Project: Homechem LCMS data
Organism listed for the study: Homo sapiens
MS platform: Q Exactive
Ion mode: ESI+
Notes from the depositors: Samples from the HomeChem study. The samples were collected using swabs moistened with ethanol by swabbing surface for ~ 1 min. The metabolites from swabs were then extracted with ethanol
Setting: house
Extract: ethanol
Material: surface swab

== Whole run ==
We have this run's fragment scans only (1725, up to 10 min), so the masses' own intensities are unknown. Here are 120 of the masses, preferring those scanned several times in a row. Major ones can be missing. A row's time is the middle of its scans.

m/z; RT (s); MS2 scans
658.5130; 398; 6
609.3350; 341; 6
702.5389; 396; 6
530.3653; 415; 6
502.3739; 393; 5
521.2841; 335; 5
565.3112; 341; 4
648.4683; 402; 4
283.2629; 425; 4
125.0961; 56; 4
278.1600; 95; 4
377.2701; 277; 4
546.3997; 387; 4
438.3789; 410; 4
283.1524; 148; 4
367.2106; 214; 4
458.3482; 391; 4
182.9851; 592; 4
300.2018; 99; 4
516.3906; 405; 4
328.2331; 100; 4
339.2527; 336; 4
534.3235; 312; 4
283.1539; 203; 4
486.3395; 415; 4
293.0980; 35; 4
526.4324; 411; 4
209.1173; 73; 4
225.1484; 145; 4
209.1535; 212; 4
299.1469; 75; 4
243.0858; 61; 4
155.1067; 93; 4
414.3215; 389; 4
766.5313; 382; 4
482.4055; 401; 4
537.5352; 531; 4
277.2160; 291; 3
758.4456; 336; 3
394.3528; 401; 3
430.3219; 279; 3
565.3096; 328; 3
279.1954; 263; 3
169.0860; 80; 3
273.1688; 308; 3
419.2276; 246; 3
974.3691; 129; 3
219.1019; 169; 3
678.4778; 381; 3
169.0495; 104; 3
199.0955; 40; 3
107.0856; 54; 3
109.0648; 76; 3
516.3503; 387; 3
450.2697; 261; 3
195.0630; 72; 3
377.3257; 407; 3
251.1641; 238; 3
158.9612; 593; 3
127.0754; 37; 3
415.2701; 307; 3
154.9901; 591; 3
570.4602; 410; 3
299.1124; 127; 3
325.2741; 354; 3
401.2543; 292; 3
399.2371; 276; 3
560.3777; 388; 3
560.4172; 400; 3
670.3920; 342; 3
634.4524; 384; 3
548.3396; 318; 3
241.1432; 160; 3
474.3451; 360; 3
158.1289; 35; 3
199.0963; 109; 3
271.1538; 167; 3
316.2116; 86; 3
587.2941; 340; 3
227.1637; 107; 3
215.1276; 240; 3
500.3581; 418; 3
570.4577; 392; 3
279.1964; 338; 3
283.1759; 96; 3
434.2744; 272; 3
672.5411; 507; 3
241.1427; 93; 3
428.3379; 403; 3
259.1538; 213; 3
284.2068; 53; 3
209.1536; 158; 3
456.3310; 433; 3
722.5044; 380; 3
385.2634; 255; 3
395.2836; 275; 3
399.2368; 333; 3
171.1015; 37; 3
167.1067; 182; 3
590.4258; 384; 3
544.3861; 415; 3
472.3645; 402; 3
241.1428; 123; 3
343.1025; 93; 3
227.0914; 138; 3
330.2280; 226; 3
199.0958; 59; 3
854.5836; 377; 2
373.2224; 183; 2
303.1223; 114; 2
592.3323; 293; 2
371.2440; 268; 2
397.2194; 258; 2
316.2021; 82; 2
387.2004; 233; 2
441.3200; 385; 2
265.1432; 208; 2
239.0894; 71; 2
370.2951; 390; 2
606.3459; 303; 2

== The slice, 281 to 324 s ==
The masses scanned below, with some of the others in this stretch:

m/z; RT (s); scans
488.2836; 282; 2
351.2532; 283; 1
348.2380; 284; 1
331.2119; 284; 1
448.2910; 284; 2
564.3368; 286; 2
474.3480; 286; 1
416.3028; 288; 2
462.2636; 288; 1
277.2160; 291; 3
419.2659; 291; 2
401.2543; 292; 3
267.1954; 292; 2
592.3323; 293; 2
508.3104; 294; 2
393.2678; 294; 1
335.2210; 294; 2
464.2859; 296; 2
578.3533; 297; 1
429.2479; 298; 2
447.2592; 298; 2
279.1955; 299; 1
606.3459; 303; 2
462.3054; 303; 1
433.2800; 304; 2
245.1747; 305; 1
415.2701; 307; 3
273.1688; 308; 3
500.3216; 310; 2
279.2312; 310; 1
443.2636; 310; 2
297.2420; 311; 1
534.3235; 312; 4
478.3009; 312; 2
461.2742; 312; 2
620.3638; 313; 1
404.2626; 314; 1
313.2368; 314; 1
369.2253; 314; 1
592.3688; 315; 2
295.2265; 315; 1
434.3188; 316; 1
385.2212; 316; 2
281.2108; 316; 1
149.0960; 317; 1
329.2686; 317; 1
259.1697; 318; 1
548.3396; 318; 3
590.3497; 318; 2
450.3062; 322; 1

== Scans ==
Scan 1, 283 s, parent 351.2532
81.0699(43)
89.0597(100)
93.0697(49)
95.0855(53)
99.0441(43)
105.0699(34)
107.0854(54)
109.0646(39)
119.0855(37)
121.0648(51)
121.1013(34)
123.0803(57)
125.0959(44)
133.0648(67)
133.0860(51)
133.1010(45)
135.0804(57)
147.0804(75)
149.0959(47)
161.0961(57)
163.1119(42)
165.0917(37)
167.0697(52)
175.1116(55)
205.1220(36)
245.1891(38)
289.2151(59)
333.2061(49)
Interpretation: Likely formula C21H34O4 ([M+H]+, ion C21H35O4+).
Assigned peaks: 289.2151 = C19H29O2+ (C2H6O2 lost) | 245.1891 = C17H25O+ (C4H10O3 lost) | 205.1220 = C13H17O2+ (C8H18O2 lost) | 175.1116 = C12H15O+ (C9H20O3 lost) | 167.0697 = C9H11O3+ (C12H24O lost) | 165.0917 = C10H13O2+ (C11H22O2 lost) | 163.1119 = C11H15O+ (C10H20O3 lost) | 161.0961 = C11H13O+ (C10H22O3 lost) | 147.0804 = C10H11O+ | 133.1010 = C10H13+ | 133.0648 = C9H9O+ | 123.0803 = C8H11O+ | 121.1013 = C9H13+ | 121.0648 = C8H9O+ | 119.0855 = C9H11+ | 109.0646 = C7H9O+ | 107.0854 = C8H11+ | 105.0699 = C8H9+ | 99.0441 = C5H7O2+ | 95.0855 = C7H11+ | 93.0697 = C7H9+ | 81.0699 = C6H9+

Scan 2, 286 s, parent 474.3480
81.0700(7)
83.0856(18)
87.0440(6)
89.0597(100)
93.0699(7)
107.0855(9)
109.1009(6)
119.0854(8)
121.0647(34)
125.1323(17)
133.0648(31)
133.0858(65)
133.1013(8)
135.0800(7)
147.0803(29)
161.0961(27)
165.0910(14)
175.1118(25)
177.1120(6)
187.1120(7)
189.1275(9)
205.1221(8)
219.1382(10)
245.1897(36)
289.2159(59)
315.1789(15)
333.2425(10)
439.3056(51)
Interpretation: Fragments with one fitting formula: 133.1013 C10H13+, 133.0858 C6H13O3+, 125.1323 C9H17+, 121.0647 C8H9O+, 119.0854 C9H11+, 109.1009 C8H13+, 107.0855 C8H11+, 93.0699 C7H9+, 89.0597 C4H9O2+, 87.0440 C4H7O2+, 83.0856 C6H11+, 81.0700 C6H9+. Possible markers: 133.0858 (polyethylene glycol unit), 89.0597 (polyethylene glycol unit). Formula: undetermined. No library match.

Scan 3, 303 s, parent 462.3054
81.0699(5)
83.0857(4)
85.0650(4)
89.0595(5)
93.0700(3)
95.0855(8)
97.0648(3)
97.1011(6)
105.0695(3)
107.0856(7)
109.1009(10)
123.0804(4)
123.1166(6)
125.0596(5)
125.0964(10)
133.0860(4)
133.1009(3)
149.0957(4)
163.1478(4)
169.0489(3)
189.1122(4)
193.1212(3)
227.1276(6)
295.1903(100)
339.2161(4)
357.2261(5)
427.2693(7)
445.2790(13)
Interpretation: Best ion formula, uncertain: C23H44NO8+. The call may need more than this one scan. Much of the strong signal is not assigned to this ion.

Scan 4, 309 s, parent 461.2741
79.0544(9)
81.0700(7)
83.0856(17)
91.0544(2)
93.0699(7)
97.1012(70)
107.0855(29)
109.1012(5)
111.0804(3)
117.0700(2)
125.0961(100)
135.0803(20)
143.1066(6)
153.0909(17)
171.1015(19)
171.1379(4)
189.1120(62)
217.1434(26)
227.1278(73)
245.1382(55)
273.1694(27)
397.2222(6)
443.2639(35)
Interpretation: Likely formula C23H40O9 ([M+H]+, ion C23H41O9+). Likely class: Glycerolipids.
Assigned peaks: 443.2639 = C23H39O8+ (H2O lost) | 397.2222 = C21H33O7+ | 273.1694 = C14H25O5+ (C9H16O4 lost) | 245.1382 = C12H21O5+ | 227.1278 = C12H19O4+ | 217.1434 = C11H21O4+ | 189.1120 = C9H17O4+ | 171.1015 = C9H15O3+ | 153.0909 = C9H13O2+ | 143.1066 = C8H15O2+ | 109.1012 = C8H13+ | 107.0855 = C8H11+ | 97.1012 = C7H13+ | 93.0699 = C7H9+ | 83.0856 = C6H11+ | 81.0700 = C6H9+ | 79.0544 = C6H7+

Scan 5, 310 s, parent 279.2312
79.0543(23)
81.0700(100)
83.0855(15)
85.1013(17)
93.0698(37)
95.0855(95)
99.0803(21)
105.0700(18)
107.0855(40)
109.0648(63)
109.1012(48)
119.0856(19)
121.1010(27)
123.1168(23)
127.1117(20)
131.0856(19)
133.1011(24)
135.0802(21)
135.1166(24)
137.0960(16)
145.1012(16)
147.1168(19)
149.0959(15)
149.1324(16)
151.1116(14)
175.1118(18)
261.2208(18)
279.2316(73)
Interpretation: Ion formula C18H31O2+; adduct and structure open. Likely class: Fatty Acyls.
Assigned peaks: 279.2316 = C18H31O2+ (precursor) | 261.2208 = C18H29O+ (H2O lost) | 151.1116 = C10H15O+ (C8H16O lost) | 149.1324 = C11H17+ (C7H14O2 lost) | 147.1168 = C11H15+ (C7H16O2 lost) | 145.1012 = C11H13+ | 137.0960 = C9H13O+ (C9H18O lost) | 135.1166 = C10H15+ (C8H16O2 lost) | 133.1011 = C10H13+ (C8H18O2 lost) | 131.0856 = C10H11+ | 127.1117 = C8H15O+ (C10H16O lost) | 123.1168 = C9H15+ (C9H16O2 lost) | 121.1010 = C9H13+ (C9H18O2 lost) | 119.0856 = C9H11+ (C9H20O2 lost) | 109.1012 = C8H13+ (C10H18O2 lost) | 109.0648 = C7H9O+ (C11H22O lost) | 107.0855 = C8H11+ (C10H20O2 lost) | 105.0700 = C8H9+ (C10H22O2 lost) | 99.0803 = C6H11O+ (C12H20O lost) | 95.0855 = C7H11+ (C11H20O2 lost) | 93.0698 = C7H9+ (C11H22O2 lost) | 85.1013 = C6H13+ (C12H18O2 lost) | 83.0855 = C6H11+ (C12H20O2 lost) | 81.0700 = C6H9+ (C12H22O2 lost) | 79.0543 = C6H7+

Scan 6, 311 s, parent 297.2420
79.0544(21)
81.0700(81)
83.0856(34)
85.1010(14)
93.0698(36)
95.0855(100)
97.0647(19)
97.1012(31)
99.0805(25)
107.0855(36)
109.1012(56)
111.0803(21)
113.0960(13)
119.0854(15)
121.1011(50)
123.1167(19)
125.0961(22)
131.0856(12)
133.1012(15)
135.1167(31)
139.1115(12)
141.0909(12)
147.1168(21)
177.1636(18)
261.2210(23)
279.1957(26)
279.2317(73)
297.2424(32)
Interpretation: Ion formula C18H33O3+; adduct and structure open.
Assigned peaks: 297.2424 = C18H33O3+ (precursor) | 279.2317 = C18H31O2+ (H2O lost) | 261.2210 = C18H29O+ (2 H2O lost) | 177.1636 = C13H21+ (C5H12O3 lost) | 147.1168 = C11H15+ | 141.0909 = C8H13O2+ (C10H20O lost) | 139.1115 = C9H15O+ (C9H18O2 lost) | 135.1167 = C10H15+ (C8H18O3 lost) | 133.1012 = C10H13+ | 131.0856 = C10H11+ | 123.1167 = C9H15+ (C9H18O3 lost) | 121.1011 = C9H13+ (C9H20O3 lost) | 119.0854 = C9H11+ | 113.0960 = C7H13O+ (C11H20O2 lost) | 111.0803 = C7H11O+ (C11H22O2 lost) | 109.1012 = C8H13+ (C10H20O3 lost) | 107.0855 = C8H11+ (C10H22O3 lost) | 99.0805 = C6H11O+ (C12H22O2 lost) | 97.1012 = C7H13+ | 97.0647 = C6H9O+ | 95.0855 = C7H11+ | 93.0698 = C7H9+ | 85.1010 = C6H13+ | 83.0856 = C6H11+ | 81.0700 = C6H9+ | 79.0544 = C6H7+

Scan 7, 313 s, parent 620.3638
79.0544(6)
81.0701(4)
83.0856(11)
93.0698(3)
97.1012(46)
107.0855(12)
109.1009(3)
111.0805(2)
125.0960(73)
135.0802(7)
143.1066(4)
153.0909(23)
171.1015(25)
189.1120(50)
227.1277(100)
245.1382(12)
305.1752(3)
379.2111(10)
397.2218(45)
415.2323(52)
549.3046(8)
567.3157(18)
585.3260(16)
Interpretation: Best ion formula, uncertain: C30H54NO12+.
Assigned peaks: 585.3260 = C30H49O11+ (H2O + NH3 lost) | 567.3157 = C30H47O10+ (2 H2O + NH3 lost) | 549.3046 = C30H45O9+ | 415.2323 = C21H35O8+ | 397.2218 = C21H33O7+ | 245.1382 = C12H21O5+ | 227.1277 = C12H19O4+ | 189.1120 = C9H17O4+ | 171.1015 = C9H15O3+ | 153.0909 = C9H13O2+ | 143.1066 = C8H15O2+ | 107.0855 = C8H11+ | 97.1012 = C7H13+ | 83.0856 = C6H11+ | 79.0544 = C6H7+

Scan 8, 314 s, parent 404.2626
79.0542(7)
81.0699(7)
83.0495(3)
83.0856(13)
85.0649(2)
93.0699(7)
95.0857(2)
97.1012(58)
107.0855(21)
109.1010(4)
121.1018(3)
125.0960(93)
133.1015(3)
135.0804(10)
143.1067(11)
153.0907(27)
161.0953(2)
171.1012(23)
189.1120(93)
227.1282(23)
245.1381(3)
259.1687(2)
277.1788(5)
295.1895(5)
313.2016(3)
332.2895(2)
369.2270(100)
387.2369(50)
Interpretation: Likely formula C20H34O7 ([M+NH4]+, ion C20H38NO7+).
Assigned peaks: 387.2369 = C20H35O7+ (NH3 lost) | 369.2270 = C20H33O6+ (H2O + NH3 lost) | 295.1895 = C17H27O4+ | 277.1788 = C17H25O3+ | 227.1282 = C12H19O4+ (C8H19NO3 lost) | 189.1120 = C9H17O4+ | 171.1012 = C9H15O3+ | 153.0907 = C9H13O2+ | 143.1067 = C8H15O2+ | 109.1010 = C8H13+ | 107.0855 = C8H11+ | 97.1012 = C7H13+ | 93.0699 = C7H9+ | 83.0856 = C6H11+ | 81.0699 = C6H9+ | 79.0542 = C6H7+

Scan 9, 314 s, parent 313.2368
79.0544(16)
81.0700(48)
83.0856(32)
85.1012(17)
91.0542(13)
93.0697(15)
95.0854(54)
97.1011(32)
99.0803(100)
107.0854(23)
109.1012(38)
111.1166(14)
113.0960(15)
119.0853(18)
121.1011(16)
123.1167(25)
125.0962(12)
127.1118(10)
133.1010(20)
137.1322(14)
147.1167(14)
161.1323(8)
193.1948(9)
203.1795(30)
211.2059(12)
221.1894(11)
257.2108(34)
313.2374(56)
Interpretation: Ion formula C18H33O4+; adduct and structure open.
Assigned peaks: 313.2374 = C18H33O4+ (precursor) | 257.2108 = C15H29O3+ (C3H4O lost) | 221.1894 = C15H25O+ (C3H8O3 lost) | 211.2059 = C14H27O+ (C4H6O3 lost) | 203.1795 = C15H23+ | 193.1948 = C14H25+ (C4H8O4 lost) | 161.1323 = C12H17+ | 147.1167 = C11H15+ | 137.1322 = C10H17+ (C8H16O4 lost) | 133.1010 = C10H13+ | 127.1118 = C8H15O+ (C10H18O3 lost) | 123.1167 = C9H15+ (C9H18O4 lost) | 121.1011 = C9H13+ (C9H20O4 lost) | 119.0853 = C9H11+ | 113.0960 = C7H13O+ | 111.1166 = C8H15+ | 109.1012 = C8H13+ | 107.0854 = C8H11+ | 99.0803 = C6H11O+ | 97.1011 = C7H13+ | 95.0854 = C7H11+ | 93.0697 = C7H9+ | 91.0542 = C7H7+ | 85.1012 = C6H13+ | 83.0856 = C6H11+ | 81.0700 = C6H9+ | 79.0544 = C6H7+

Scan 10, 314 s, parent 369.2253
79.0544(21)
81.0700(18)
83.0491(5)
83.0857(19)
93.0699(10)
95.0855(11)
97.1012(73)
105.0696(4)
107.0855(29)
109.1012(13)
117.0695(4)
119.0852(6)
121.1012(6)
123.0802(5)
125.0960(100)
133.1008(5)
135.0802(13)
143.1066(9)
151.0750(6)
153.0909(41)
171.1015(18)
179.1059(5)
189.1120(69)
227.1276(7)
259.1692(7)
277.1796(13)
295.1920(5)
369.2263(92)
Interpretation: Elutes with scan 8, and the two masses fit one molecule, C20H34O7, as [M+NH4]+ there and [M+H-H2O]+ here. The ion is then C20H33O6+.
Assigned peaks: 369.2263 = C20H33O6+ (precursor) | 277.1796 = C17H25O3+ (C3H8O3 lost) | 259.1692 = C17H23O2+ | 227.1276 = C12H19O4+ (C8H14O2 lost) | 189.1120 = C9H17O4+ (C11H16O2 lost) | 179.1059 = C11H15O2+ (C9H18O4 lost) | 171.1015 = C9H15O3+ (C11H18O3 lost) | 153.0909 = C9H13O2+ | 151.0750 = C9H11O2+ | 143.1066 = C8H15O2+ | 133.1008 = C10H13+ | 123.0802 = C8H11O+ | 121.1012 = C9H13+ | 119.0852 = C9H11+ | 117.0695 = C9H9+ | 109.1012 = C8H13+ | 107.0855 = C8H11+ | 105.0696 = C8H9+ | 97.1012 = C7H13+ | 95.0855 = C7H11+ | 93.0699 = C7H9+ | 83.0857 = C6H11+ | 83.0491 = C5H7O+ | 81.0700 = C6H9+ | 79.0544 = C6H7+

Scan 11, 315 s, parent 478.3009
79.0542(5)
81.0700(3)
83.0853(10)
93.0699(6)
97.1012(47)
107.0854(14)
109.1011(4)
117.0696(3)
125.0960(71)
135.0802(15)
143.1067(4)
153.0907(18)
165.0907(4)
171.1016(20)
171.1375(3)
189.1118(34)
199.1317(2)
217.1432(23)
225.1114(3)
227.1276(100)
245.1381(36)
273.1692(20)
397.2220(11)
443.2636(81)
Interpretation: Elutes with scan 4, and the two masses fit one molecule, C23H40O9, as [M+H]+ there and [M+NH4]+ here. The ion is then C23H44NO9+.
Possible structures for C23H40O9 [M+NH4]+ (probability): 0.08 CCOC(=O)CCCCCCCC(=O)OCC(O)COC(=O)CCCCCCCC(=O)O (in silico) | 0.06 CCOC(=O)CCCCCCCC(=O)OCC(CO)OC(=O)CCCCCCCC(=O)O (in silico) | 0.03 CCOC(=O)CCCCCCCC(=O)OC(CO)COC(=O)CCCCCCCC(=O)O (in silico) | 0.83 none of these
Assigned peaks: 443.2636 = C23H39O8+ (H2O + NH3 lost) | 397.2220 = C21H33O7+ | 273.1692 = C14H25O5+ | 245.1381 = C12H21O5+ | 227.1276 = C12H19O4+ | 217.1432 = C11H21O4+ | 189.1118 = C9H17O4+ | 171.1016 = C9H15O3+ | 153.0907 = C9H13O2+ | 107.0854 = C8H11+ | 97.1012 = C7H13+ | 93.0699 = C7H9+ | 83.0853 = C6H11+ | 79.0542 = C6H7+

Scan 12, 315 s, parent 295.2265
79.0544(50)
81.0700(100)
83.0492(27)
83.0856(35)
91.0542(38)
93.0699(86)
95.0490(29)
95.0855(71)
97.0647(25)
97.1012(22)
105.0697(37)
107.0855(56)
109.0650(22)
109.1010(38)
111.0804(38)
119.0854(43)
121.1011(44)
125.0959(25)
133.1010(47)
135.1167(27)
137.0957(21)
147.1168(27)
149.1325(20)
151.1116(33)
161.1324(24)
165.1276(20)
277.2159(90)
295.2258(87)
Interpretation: Ion formula C18H31O3+; adduct and structure open.
Assigned peaks: 295.2258 = C18H31O3+ (precursor) | 277.2159 = C18H29O2+ (H2O lost) | 165.1276 = C11H17O+ (C7H14O2 lost) | 161.1324 = C12H17+ (C6H14O3 lost) | 151.1116 = C10H15O+ (C8H16O2 lost) | 149.1325 = C11H17+ (C7H14O3 lost) | 147.1168 = C11H15+ (C7H16O3 lost) | 137.0957 = C9H13O+ (C9H18O2 lost) | 135.1167 = C10H15+ (C8H16O3 lost) | 133.1010 = C10H13+ (C8H18O3 lost) | 121.1011 = C9H13+ (C9H18O3 lost) | 119.0854 = C9H11+ (C9H20O3 lost) | 111.0804 = C7H11O+ (C11H20O2 lost) | 109.1010 = C8H13+ (C10H18O3 lost) | 109.0650 = C7H9O+ (C11H22O2 lost) | 107.0855 = C8H11+ (C10H20O3 lost) | 105.0697 = C8H9+ (C10H22O3 lost) | 97.1012 = C7H13+ (C11H18O3 lost) | 97.0647 = C6H9O+ (C12H22O2 lost) | 95.0855 = C7H11+ | 95.0490 = C6H7O+ | 93.0699 = C7H9+ | 91.0542 = C7H7+ | 83.0856 = C6H11+ | 83.0492 = C5H7O+ | 81.0700 = C6H9+ | 79.0544 = C6H7+

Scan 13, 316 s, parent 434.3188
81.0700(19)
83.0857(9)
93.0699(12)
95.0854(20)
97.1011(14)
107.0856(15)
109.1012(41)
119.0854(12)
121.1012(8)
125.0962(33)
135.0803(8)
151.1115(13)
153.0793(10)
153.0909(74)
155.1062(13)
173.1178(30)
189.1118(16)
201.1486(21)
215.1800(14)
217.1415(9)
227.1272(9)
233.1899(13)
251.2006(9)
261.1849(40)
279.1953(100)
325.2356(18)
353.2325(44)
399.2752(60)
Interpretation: Fragments with one fitting formula: 173.1178 C9H17O3+, 151.1115 C10H15O+, 121.1012 C9H13+, 119.0854 C9H11+, 109.1012 C8H13+, 107.0856 C8H11+, 97.1011 C7H13+, 95.0854 C7H11+, 93.0699 C7H9+, 83.0857 C6H11+, 81.0700 C6H9+. Formula: undetermined. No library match.

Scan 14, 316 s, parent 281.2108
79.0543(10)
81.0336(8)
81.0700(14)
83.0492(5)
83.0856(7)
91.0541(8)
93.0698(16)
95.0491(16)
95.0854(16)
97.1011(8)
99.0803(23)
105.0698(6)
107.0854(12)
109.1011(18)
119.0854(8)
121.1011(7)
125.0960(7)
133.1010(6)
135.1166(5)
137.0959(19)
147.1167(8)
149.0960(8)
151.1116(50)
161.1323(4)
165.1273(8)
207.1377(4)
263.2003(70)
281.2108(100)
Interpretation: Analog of FA 18:2;O; mass difference -16.0313, -CH4. That gives C17H28O3 ([M+H]+). The formula is firmer than the structure.
Assigned peaks: 281.2108 = C17H29O3+ (precursor) | 263.2003 = C17H27O2+ (H2O lost) | 207.1377 = C13H19O2+ (C4H10O lost) | 165.1273 = C11H17O+ (C6H12O2 lost) | 161.1323 = C12H17+ (C5H12O3 lost) | 151.1116 = C10H15O+ (C7H14O2 lost) | 147.1167 = C11H15+ (C6H14O3 lost) | 137.0959 = C9H13O+ (C8H16O2 lost) | 135.1166 = C10H15+ (C7H14O3 lost) | 133.1010 = C10H13+ (C7H16O3 lost) | 121.1011 = C9H13+ (C8H16O3 lost) | 119.0854 = C9H11+ (C8H18O3 lost) | 109.1011 = C8H13+ (C9H16O3 lost) | 107.0854 = C8H11+ (C9H18O3 lost) | 105.0698 = C8H9+ (C9H20O3 lost) | 99.0803 = C6H11O+ (C11H18O2 lost) | 97.1011 = C7H13+ (C10H16O3 lost) | 95.0854 = C7H11+ (C10H18O3 lost) | 95.0491 = C6H7O+ (C11H22O2 lost) | 93.0698 = C7H9+ (C10H20O3 lost) | 91.0541 = C7H7+ (C10H22O3 lost) | 83.0856 = C6H11+ (C11H18O3 lost) | 83.0492 = C5H7O+ (C12H22O2 lost) | 81.0700 = C6H9+ | 79.0543 = C6H7+

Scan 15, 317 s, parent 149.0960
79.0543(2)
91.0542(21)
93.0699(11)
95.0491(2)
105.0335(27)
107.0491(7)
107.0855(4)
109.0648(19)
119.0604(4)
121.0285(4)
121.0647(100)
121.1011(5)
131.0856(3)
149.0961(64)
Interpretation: Ion formula C10H13O+; adduct and structure open.
Assigned peaks: 121.1011 = C9H13+ (CO lost) | 121.0647 = C8H9O+ (C2H4 lost) | 109.0648 = C7H9O+ (C3H4 lost) | 107.0491 = C7H7O+ (C3H6 lost) | 105.0335 = C7H5O+ (C3H8 lost) | 93.0699 = C7H9+ (C3H4O lost) | 91.0542 = C7H7+ (C3H6O lost)

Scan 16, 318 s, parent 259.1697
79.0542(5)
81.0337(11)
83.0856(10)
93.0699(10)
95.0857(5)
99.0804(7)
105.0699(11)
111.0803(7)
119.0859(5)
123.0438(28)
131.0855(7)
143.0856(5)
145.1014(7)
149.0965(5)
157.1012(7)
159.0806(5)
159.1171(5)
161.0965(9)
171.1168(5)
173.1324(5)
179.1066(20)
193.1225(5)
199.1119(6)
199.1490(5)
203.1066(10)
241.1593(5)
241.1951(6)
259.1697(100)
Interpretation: Best ion formula, uncertain: C17H23O2+.
Assigned peaks: 259.1697 = C17H23O2+ (precursor) | 241.1593 = C17H21O+ (H2O lost) | 203.1066 = C13H15O2+ (C4H8 lost) | 199.1490 = C15H19+ (C2H4O2 lost) | 199.1119 = C14H15O+ (C3H8O lost) | 193.1225 = C12H17O2+ (C5H6 lost) | 179.1066 = C11H15O2+ (C6H8 lost) | 173.1324 = C13H17+ (C4H6O2 lost) | 171.1168 = C13H15+ (C4H8O2 lost) | 161.0965 = C11H13O+ (C6H10O lost) | 159.1171 = C12H15+ (C5H8O2 lost) | 159.0806 = C11H11O+ (C6H12O lost) | 157.1012 = C12H13+ (C5H10O2 lost) | 145.1014 = C11H13+ (C6H10O2 lost) | 143.0856 = C11H11+ (C6H12O2 lost) | 131.0855 = C10H11+ (C7H12O2 lost) | 123.0438 = C7H7O2+ (C10H16 lost) | 119.0859 = C9H11+ (C8H12O2 lost) | 111.0803 = C7H11O+ (C10H12O lost) | 105.0699 = C8H9+ (C9H14O2 lost) | 99.0804 = C6H11O+ (C11H12O lost) | 95.0857 = C7H11+ (C10H12O2 lost) | 93.0699 = C7H9+ (C10H14O2 lost) | 83.0856 = C6H11+ (C11H12O2 lost) | 81.0337 = C5H5O+ (C12H18O lost) | 79.0542 = C6H7+ (C11H16O2 lost)

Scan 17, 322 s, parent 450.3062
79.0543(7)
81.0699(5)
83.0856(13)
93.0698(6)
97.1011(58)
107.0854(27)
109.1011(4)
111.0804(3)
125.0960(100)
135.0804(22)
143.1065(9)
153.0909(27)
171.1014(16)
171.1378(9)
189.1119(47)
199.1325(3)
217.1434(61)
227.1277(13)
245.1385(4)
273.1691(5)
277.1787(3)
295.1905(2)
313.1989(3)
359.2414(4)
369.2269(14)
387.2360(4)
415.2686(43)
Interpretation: Ion formula C22H44NO8+; adduct and structure open.
Assigned peaks: 415.2686 = C22H39O7+ (H2O + NH3 lost) | 369.2269 = C20H33O6+ | 273.1691 = C14H25O5+ (C8H19NO3 lost) | 227.1277 = C12H19O4+ | 217.1434 = C11H21O4+ | 189.1119 = C9H17O4+ | 171.1378 = C10H19O2+ | 171.1014 = C9H15O3+ | 153.0909 = C9H13O2+ | 143.1065 = C8H15O2+ | 107.0854 = C8H11+ | 97.1011 = C7H13+ | 93.0698 = C7H9+ | 83.0856 = C6H11+ | 81.0699 = C6H9+ | 79.0543 = C6H7+

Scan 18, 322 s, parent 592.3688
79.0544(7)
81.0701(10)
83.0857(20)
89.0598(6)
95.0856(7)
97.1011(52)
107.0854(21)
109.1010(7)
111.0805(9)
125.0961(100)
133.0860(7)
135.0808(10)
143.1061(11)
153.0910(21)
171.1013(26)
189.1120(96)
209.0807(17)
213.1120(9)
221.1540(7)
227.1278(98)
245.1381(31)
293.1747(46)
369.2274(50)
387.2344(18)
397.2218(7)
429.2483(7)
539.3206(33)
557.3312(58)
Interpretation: Likely formula C29H50O11 ([M+NH4]+, ion C29H54NO11+).
Assigned peaks: 557.3312 = C29H49O10+ (H2O + NH3 lost) | 539.3206 = C29H47O9+ (2 H2O + NH3 lost) | 429.2483 = C22H37O8+ (C7H17NO3 lost) | 369.2274 = C20H33O6+ | 293.1747 = C17H25O4+ | 245.1381 = C12H21O5+ | 227.1278 = C12H19O4+ | 221.1540 = C14H21O2+ | 213.1120 = C11H17O4+ | 209.0807 = C11H13O4+ | 189.1120 = C9H17O4+ | 171.1013 = C9H15O3+ | 153.0910 = C9H13O2+ | 143.1061 = C8H15O2+ | 133.0860 = C6H13O3+ | 111.0805 = C7H11O+ | 109.1010 = C8H13+ | 107.0854 = C8H11+ | 97.1011 = C7H13+ | 95.0856 = C7H11+ | 89.0598 = C4H9O2+ | 83.0857 = C6H11+ | 81.0701 = C6H9+ | 79.0544 = C6H7+

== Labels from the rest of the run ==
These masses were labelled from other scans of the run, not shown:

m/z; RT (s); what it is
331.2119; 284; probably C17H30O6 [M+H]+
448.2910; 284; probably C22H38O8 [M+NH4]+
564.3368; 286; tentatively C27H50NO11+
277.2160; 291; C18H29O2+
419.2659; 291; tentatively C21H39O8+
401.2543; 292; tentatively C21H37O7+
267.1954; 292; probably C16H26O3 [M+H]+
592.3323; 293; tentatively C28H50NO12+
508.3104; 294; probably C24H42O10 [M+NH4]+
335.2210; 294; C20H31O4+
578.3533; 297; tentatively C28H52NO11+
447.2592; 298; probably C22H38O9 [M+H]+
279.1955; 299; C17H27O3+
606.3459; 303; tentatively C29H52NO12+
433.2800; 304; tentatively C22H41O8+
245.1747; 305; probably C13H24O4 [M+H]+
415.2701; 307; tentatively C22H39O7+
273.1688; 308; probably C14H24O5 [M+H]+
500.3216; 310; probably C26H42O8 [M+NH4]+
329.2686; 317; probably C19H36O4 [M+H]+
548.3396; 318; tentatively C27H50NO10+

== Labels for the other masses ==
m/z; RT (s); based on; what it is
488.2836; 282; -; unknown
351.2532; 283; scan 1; probably C21H34O4 [M+H]+
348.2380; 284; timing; probably [M+NH4]+ of the molecule that gives 331.2119 (C17H30O6)
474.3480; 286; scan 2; unknown
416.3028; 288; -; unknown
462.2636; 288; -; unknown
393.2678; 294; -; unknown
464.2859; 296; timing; probably [M+NH4]+ of the molecule that gives 447.2592 (C22H38O9)
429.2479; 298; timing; probably [M+H-H2O]+ of the molecule that gives 447.2592 (C22H38O9)
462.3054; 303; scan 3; tentatively C23H44NO8+ (the spectrum may be mixed)
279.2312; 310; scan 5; C18H31O2+
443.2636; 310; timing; probably [M+H-H2O]+ of the molecule that gives 461.2742 (C23H40O9)
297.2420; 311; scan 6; C18H33O3+
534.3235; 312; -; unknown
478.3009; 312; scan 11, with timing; probably [M+NH4]+ of the molecule that gives 461.2742 (C23H40O9)
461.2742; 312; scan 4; probably C23H40O9 [M+H]+
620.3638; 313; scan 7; tentatively C30H54NO12+
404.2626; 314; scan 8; probably C20H34O7 [M+NH4]+
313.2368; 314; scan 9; C18H33O4+
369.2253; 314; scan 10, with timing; probably [M+H-H2O]+ of the molecule that gives 404.2626 (C20H34O7)
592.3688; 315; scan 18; probably C29H50O11 [M+NH4]+
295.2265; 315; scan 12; C18H31O3+
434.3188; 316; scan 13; unknown
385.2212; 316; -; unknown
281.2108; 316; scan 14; probably C17H28O3 [M+H]+
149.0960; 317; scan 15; C10H13O+
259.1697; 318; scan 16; tentatively C17H23O2+
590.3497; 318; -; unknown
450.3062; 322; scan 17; C22H44NO8+

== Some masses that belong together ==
- At 284 s, 2 masses probably come from one molecule, C17H30O6: 331.2119 [M+H]+ and 348.2380 [M+NH4]+.
- At 298 s, 3 masses probably come from one molecule, C22H38O9: 447.2592 [M+H]+, 464.2859 [M+NH4]+ and 429.2479 [M+H-H2O]+.
- At 312 s, 3 masses probably come from one molecule, C23H40O9: 461.2742 [M+H]+, 478.3009 [M+NH4]+ and 443.2636 [M+H-H2O]+.
- At 314 s, 2 masses probably come from one molecule, C20H34O7: 404.2626 [M+NH4]+ and 369.2253 [M+H-H2O]+.